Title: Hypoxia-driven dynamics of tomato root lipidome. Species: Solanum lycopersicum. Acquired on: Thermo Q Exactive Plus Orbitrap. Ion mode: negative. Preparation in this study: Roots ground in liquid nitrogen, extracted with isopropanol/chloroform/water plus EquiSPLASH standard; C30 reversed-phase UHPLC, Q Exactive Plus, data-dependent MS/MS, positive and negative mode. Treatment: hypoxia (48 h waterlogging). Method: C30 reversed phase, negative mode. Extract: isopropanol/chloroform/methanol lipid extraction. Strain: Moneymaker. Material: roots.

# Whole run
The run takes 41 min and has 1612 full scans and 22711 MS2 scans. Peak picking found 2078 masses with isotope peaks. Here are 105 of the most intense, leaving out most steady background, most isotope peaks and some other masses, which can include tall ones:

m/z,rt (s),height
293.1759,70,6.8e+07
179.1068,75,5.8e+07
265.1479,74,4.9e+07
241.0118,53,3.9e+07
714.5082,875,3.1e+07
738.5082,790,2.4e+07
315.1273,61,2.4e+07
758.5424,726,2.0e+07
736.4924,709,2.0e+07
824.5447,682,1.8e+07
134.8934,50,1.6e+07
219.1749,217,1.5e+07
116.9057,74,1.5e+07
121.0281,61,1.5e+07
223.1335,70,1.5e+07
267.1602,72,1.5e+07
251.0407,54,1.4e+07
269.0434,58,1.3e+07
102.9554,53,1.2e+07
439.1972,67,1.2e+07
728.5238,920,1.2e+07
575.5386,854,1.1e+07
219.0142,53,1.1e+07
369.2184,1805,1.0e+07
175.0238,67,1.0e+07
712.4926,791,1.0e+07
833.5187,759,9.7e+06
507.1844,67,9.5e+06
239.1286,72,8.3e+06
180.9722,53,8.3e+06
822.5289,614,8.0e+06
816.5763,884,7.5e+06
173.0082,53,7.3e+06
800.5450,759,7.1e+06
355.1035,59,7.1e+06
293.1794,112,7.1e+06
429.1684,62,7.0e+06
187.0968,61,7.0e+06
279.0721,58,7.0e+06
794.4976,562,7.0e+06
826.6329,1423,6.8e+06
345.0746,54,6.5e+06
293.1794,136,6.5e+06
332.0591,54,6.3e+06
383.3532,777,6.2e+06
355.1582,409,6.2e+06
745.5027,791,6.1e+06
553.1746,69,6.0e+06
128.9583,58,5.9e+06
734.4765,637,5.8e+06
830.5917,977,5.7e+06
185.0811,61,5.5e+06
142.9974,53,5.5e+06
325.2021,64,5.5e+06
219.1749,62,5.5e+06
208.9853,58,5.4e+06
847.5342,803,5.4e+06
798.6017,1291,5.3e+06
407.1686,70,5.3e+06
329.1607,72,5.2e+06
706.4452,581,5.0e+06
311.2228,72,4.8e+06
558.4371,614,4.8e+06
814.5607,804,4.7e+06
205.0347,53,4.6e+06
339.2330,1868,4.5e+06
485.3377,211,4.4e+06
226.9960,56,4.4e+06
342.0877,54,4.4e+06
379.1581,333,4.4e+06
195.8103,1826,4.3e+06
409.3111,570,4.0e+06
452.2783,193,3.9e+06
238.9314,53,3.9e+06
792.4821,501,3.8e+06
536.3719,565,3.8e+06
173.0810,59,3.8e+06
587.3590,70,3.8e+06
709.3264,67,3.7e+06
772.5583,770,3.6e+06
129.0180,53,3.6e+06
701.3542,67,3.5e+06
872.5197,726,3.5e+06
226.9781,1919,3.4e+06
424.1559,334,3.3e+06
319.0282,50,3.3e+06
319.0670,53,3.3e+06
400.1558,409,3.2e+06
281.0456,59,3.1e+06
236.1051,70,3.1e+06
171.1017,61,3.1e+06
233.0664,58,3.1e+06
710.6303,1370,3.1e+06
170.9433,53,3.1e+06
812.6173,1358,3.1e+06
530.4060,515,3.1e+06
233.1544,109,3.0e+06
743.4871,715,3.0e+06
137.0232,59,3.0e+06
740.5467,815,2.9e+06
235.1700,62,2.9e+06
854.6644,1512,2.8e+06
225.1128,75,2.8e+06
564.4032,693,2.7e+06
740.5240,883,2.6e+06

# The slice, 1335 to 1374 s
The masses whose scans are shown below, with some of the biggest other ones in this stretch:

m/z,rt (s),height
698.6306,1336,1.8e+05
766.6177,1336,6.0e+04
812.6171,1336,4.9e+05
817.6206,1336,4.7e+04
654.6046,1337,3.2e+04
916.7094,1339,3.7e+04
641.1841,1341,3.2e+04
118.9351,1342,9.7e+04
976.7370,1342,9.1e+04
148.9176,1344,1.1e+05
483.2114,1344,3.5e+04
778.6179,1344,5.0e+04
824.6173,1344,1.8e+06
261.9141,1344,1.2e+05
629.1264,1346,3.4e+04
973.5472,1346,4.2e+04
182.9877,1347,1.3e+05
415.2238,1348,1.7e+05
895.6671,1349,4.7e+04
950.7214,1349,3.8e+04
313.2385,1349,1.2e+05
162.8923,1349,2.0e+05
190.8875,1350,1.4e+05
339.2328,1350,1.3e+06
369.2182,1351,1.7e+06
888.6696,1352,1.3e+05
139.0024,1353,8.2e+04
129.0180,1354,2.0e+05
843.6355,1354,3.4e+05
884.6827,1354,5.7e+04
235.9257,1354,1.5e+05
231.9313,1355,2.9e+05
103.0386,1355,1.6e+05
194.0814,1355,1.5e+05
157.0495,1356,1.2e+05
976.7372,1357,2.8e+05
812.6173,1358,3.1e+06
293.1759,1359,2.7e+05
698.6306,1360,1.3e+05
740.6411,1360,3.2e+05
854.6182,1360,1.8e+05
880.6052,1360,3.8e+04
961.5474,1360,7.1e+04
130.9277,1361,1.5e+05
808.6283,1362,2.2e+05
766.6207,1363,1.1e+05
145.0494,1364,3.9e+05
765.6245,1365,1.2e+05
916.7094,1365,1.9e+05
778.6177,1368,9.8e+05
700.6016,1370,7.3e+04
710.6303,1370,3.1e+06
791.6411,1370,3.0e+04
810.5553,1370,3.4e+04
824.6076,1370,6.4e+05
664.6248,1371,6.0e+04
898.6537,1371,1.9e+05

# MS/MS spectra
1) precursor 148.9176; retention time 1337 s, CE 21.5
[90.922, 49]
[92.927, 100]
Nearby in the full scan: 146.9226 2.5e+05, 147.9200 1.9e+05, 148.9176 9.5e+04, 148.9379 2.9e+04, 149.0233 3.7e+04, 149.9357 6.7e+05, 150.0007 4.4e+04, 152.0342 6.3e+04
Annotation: Reads as inorganic or metal-containing ion. This scan alone may not settle the call. Estimated probability 0.78.

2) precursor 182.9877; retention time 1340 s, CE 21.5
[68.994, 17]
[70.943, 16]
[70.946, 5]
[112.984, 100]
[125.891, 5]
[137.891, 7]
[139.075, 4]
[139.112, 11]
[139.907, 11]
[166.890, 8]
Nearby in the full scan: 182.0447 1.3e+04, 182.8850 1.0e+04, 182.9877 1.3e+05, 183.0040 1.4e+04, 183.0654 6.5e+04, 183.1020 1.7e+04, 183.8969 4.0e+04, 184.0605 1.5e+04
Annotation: Reads as inorganic or metal-containing ion. This scan alone may not settle the call. Estimated probability 0.78.

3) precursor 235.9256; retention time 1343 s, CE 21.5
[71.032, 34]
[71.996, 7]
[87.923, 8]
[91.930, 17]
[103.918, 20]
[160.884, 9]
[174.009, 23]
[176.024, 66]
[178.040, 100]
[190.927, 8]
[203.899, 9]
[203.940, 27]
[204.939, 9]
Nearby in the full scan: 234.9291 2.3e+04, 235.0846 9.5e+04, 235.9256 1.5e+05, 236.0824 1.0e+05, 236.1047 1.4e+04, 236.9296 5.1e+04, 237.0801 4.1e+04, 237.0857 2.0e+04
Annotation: Reads as inorganic or metal-containing ion. This scan alone may not settle the call. Estimated probability 0.78.

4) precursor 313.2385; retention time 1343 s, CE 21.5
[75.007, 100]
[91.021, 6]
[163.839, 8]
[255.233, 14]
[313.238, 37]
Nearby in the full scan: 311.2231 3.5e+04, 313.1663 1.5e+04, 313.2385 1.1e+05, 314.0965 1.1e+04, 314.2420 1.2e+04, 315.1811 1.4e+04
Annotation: C18H33O4-; most likely C18H34O4 as [M-H]-. No structure assigned. Some main peaks are unassigned, so the spectrum may be mixed.

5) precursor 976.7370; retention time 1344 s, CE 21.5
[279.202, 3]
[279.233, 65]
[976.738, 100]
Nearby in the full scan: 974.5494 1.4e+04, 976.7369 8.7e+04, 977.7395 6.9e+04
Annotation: C57H103NO9P-; most likely C57H104NO9P as [M-H]-. No structure assigned. Estimated probability 0.81.
Chance of each structure for C57H104NO9P [M-H]-: 0.08 CCCCCCC=CC=CCCCCCCCC(=O)OCC(COP(=O)(O)OCCNC(=O)CCCCCCCCCCCCCCC)OC(=O)CCCCCCCC=CC=CCCCCCC | 0.05 CCCCCC=CCC=CCCCCCCCC(=O)OCC(COP(=O)(O)OCCNC(=O)CCCCCCCCCCCCCCC)OC(=O)CCCCCCCC=CCC=CCCCCC | 0.05 CCCCCC=CCC=CCCCCCCCC(=O)NCCOP(=O)(O)OCC(COC(=O)CCCCCCCC=CCC=CCCCCC)OC(=O)CCCCCCCCCCCCCCC | 0.03 CCCC=CCC=CCCCCCCCC(=O)OC(COC(=O)CCCCCCCC=CCC=CCCCCC)COP(=O)(O)OCCNC(=O)CCCCCCCCCCCCCCCCC | 0.03 CCCCCC=CCC=CCCCCCCCC(=O)OCC(COP(=O)(O)OCCNC(=O)CCCCCCCCCC=CCCCCCC)OC(=O)CCCCC=CCCCCCCCCC | 0.76 something else

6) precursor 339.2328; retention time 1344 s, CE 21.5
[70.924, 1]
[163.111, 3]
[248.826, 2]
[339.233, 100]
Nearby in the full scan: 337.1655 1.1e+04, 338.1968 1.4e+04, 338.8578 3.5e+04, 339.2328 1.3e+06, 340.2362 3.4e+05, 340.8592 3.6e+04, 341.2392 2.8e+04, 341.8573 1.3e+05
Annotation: Best ion formula, uncertain: C23H31O2-.

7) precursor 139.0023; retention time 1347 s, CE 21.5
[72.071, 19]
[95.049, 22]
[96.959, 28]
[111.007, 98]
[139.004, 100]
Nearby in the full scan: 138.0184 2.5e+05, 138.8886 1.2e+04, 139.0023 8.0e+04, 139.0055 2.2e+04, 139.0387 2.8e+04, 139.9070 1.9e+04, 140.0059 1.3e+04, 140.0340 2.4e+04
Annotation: Reads as inorganic or metal-containing ion. This scan alone may not settle the call. Estimated probability 0.78. The spectrum may be mixed.

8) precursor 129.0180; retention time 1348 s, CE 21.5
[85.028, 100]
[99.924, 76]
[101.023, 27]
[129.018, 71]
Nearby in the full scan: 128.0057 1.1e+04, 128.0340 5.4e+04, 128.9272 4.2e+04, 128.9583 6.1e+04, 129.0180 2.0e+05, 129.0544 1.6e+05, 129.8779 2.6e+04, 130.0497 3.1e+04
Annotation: Reads as inorganic or metal-containing ion. This scan alone may not settle the call. Estimated probability 0.78. The spectrum may be mixed.

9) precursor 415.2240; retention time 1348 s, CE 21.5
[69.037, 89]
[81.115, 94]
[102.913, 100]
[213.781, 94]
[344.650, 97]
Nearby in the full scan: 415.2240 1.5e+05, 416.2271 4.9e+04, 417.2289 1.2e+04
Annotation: Best ion formula, uncertain: C23H31N2O5-. Some main peaks are unassigned, so the spectrum may be mixed.

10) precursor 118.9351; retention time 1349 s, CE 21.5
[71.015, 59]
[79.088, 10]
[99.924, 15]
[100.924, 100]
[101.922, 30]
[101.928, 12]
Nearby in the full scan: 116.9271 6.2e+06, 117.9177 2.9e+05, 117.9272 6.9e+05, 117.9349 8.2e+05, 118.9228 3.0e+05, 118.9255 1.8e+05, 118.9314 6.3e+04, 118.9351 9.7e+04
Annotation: Reads as inorganic or metal-containing ion. This scan alone may not settle the call. Estimated probability 0.78. The spectrum may be mixed.

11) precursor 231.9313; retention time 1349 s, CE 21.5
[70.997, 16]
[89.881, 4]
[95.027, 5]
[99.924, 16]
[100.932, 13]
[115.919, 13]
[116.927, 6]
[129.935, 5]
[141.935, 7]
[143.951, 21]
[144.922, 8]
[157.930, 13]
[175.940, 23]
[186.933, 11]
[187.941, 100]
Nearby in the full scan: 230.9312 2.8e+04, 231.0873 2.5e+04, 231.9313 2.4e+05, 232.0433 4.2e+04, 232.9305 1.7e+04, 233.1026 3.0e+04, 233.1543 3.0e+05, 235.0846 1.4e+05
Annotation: Reads as inorganic or metal-containing ion. Estimated probability 0.80.

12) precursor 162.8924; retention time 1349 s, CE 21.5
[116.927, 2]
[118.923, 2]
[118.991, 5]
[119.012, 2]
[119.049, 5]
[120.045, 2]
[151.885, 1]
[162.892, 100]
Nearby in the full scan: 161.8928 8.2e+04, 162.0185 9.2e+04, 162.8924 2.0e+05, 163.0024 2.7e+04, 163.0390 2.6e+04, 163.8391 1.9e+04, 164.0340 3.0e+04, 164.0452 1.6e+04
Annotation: Reads as inorganic or metal-containing ion. This scan alone may not settle the call. Estimated probability 0.78.

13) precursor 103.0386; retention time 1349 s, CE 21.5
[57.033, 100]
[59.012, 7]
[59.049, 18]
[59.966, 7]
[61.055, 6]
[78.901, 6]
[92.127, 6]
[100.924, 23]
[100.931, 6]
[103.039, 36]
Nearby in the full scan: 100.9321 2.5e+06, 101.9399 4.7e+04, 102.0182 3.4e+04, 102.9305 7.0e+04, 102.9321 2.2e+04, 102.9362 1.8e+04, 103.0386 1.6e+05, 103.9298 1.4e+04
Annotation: Mass differences fit CO2 to 59.049, CH2O2 to 57.033. No formula scored well. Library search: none.

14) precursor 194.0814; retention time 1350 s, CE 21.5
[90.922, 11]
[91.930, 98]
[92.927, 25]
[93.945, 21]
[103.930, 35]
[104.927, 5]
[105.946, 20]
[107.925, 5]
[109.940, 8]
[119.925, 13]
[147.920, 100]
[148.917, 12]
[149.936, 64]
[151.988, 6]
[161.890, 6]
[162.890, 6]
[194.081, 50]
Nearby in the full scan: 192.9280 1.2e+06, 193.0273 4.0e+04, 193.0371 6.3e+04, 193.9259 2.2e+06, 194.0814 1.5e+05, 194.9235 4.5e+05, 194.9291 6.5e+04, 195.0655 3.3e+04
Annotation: Reads as inorganic or metal-containing ion. Estimated probability 0.80. The spectrum may be mixed.

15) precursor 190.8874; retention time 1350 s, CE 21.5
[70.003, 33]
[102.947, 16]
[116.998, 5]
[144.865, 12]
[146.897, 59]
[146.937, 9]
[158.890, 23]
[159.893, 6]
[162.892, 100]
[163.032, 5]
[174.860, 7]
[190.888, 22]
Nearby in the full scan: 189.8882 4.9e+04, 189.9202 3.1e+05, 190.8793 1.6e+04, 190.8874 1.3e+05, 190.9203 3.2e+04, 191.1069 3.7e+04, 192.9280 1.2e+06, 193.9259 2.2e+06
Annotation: Reads as inorganic or metal-containing ion. Estimated probability 0.80. The spectrum may be mixed.

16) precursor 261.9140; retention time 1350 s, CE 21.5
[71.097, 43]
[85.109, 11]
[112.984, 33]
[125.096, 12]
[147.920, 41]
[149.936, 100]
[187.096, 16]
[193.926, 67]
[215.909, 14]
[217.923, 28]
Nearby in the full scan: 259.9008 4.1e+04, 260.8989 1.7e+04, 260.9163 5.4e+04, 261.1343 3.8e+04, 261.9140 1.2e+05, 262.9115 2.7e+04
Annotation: Reads as inorganic or metal-containing ion. Estimated probability 0.80.

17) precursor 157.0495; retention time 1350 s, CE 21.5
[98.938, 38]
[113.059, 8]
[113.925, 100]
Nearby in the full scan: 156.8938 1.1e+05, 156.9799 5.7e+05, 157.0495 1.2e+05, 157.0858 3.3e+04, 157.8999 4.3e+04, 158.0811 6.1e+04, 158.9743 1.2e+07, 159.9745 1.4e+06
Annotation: Reads as inorganic or metal-containing ion. Estimated probability 0.80. The spectrum may be mixed.

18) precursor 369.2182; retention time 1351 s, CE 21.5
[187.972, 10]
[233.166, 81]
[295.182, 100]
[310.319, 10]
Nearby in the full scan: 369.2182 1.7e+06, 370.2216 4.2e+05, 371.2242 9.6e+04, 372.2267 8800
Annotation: Best ion formula, uncertain: C22H29N2O3-. This scan alone may not settle the call. Estimated probability 0.79.

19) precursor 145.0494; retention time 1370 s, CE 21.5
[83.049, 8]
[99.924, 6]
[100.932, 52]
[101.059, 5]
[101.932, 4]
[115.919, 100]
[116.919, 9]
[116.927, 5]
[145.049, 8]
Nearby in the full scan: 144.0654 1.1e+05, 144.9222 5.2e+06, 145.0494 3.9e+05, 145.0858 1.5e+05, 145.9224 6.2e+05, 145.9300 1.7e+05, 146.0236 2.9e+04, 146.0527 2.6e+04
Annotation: Reads as inorganic or metal-containing ion. Estimated probability 0.80. The spectrum may be mixed.

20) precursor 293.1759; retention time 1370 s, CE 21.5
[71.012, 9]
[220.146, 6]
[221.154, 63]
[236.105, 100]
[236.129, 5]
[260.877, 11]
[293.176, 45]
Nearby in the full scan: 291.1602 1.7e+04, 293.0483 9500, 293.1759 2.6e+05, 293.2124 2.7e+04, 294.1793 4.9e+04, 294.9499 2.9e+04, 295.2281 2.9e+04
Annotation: Best ion formula, uncertain: C17H25O4-. This spectrum alone may not be enough to confirm it. Estimated probability 0.82.

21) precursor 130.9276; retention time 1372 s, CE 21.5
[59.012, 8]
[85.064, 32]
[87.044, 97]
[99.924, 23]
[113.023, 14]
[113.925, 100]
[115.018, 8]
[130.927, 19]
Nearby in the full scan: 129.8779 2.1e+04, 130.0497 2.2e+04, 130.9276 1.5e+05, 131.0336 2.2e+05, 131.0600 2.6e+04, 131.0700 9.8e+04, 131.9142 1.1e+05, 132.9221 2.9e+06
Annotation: Reads as inorganic or metal-containing ion. Estimated probability 0.80. The spectrum may be mixed.

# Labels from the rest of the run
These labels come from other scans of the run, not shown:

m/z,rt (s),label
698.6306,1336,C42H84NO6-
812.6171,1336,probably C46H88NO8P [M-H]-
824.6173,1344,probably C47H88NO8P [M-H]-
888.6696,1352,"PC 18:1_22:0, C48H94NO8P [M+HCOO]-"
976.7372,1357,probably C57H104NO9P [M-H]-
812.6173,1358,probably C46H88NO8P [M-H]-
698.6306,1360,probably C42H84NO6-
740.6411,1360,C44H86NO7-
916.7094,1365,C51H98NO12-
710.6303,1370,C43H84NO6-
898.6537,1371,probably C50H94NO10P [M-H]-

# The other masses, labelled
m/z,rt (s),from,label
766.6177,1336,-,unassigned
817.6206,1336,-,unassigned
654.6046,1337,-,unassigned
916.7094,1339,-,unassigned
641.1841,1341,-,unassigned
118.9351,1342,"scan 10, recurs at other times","probably an inorganic or metal-containing ion (perhaps background, or a peak's tail)"
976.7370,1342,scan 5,probably C57H104NO9P [M-H]-
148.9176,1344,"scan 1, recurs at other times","probably an inorganic or metal-containing ion (perhaps background, or a peak's tail)"
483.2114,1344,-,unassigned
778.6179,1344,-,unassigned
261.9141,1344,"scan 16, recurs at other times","probably an inorganic or metal-containing ion (perhaps background, or a peak's tail)"
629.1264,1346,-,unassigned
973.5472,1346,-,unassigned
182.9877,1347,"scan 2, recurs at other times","probably an inorganic or metal-containing ion (perhaps background, or a peak's tail)"
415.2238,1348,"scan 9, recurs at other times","tentatively C23H31N2O5- (the spectrum may be mixed) (perhaps background, or a peak's tail)"
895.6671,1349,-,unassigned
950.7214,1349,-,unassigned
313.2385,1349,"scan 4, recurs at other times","probably C18H34O4 [M-H]- (the spectrum may be mixed) (perhaps background, or a peak's tail)"
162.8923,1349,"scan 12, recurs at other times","probably an inorganic or metal-containing ion (perhaps background, or a peak's tail)"
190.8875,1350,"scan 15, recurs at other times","probably an inorganic or metal-containing ion (perhaps background, or a peak's tail)"
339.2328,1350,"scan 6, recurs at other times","tentatively C23H31O2- (perhaps background, or a peak's tail)"
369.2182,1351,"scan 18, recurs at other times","tentatively C22H29N2O3- (perhaps background, or a peak's tail)"
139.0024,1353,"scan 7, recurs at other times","probably an inorganic or metal-containing ion (perhaps background, or a peak's tail)"
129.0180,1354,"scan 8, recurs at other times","probably an inorganic or metal-containing ion (perhaps background, or a peak's tail)"
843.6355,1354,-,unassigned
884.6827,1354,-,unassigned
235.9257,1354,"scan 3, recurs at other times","probably an inorganic or metal-containing ion (perhaps background, or a peak's tail)"
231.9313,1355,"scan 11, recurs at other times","probably an inorganic or metal-containing ion (perhaps background, or a peak's tail)"
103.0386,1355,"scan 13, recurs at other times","unassigned (perhaps background, or a peak's tail)"
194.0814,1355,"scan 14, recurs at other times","probably an inorganic or metal-containing ion (perhaps background, or a peak's tail)"
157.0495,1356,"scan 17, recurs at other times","probably an inorganic or metal-containing ion (perhaps background, or a peak's tail)"
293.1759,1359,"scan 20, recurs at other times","tentatively C17H25O4- (perhaps background, or a peak's tail)"
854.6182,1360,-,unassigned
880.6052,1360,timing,probably [M-H+HCOONa]- of the molecule that gives 812.6173 (C46H88NO8P)
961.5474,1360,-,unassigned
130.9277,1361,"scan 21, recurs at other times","probably an inorganic or metal-containing ion (perhaps background, or a peak's tail)"
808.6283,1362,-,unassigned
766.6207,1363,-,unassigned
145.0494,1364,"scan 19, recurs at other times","probably an inorganic or metal-containing ion (perhaps background, or a peak's tail)"
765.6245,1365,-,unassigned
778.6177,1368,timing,probably [M+HCOO+HCOONa]- of the molecule that gives 710.6303 (C42H83NO4)
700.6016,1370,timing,probably [M+Cl]- of the molecule that gives 710.6303 (C42H83NO4)
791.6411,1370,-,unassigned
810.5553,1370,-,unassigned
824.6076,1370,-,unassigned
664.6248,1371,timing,probably [M-H]- of the molecule that gives 710.6303 (C42H83NO4)

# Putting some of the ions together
- At 1358 s, 2 masses probably come from one molecule, C46H88NO8P: 812.6173 [M-H]- and 880.6052 [M-H+HCOONa]-.
- At 1370 s, 4 masses probably come from one molecule, C42H83NO4: 710.6303 [M+HCOO]-, 664.6248 [M-H]-, 700.6016 [M+Cl]- and 778.6177 [M+HCOO+HCOONa]-.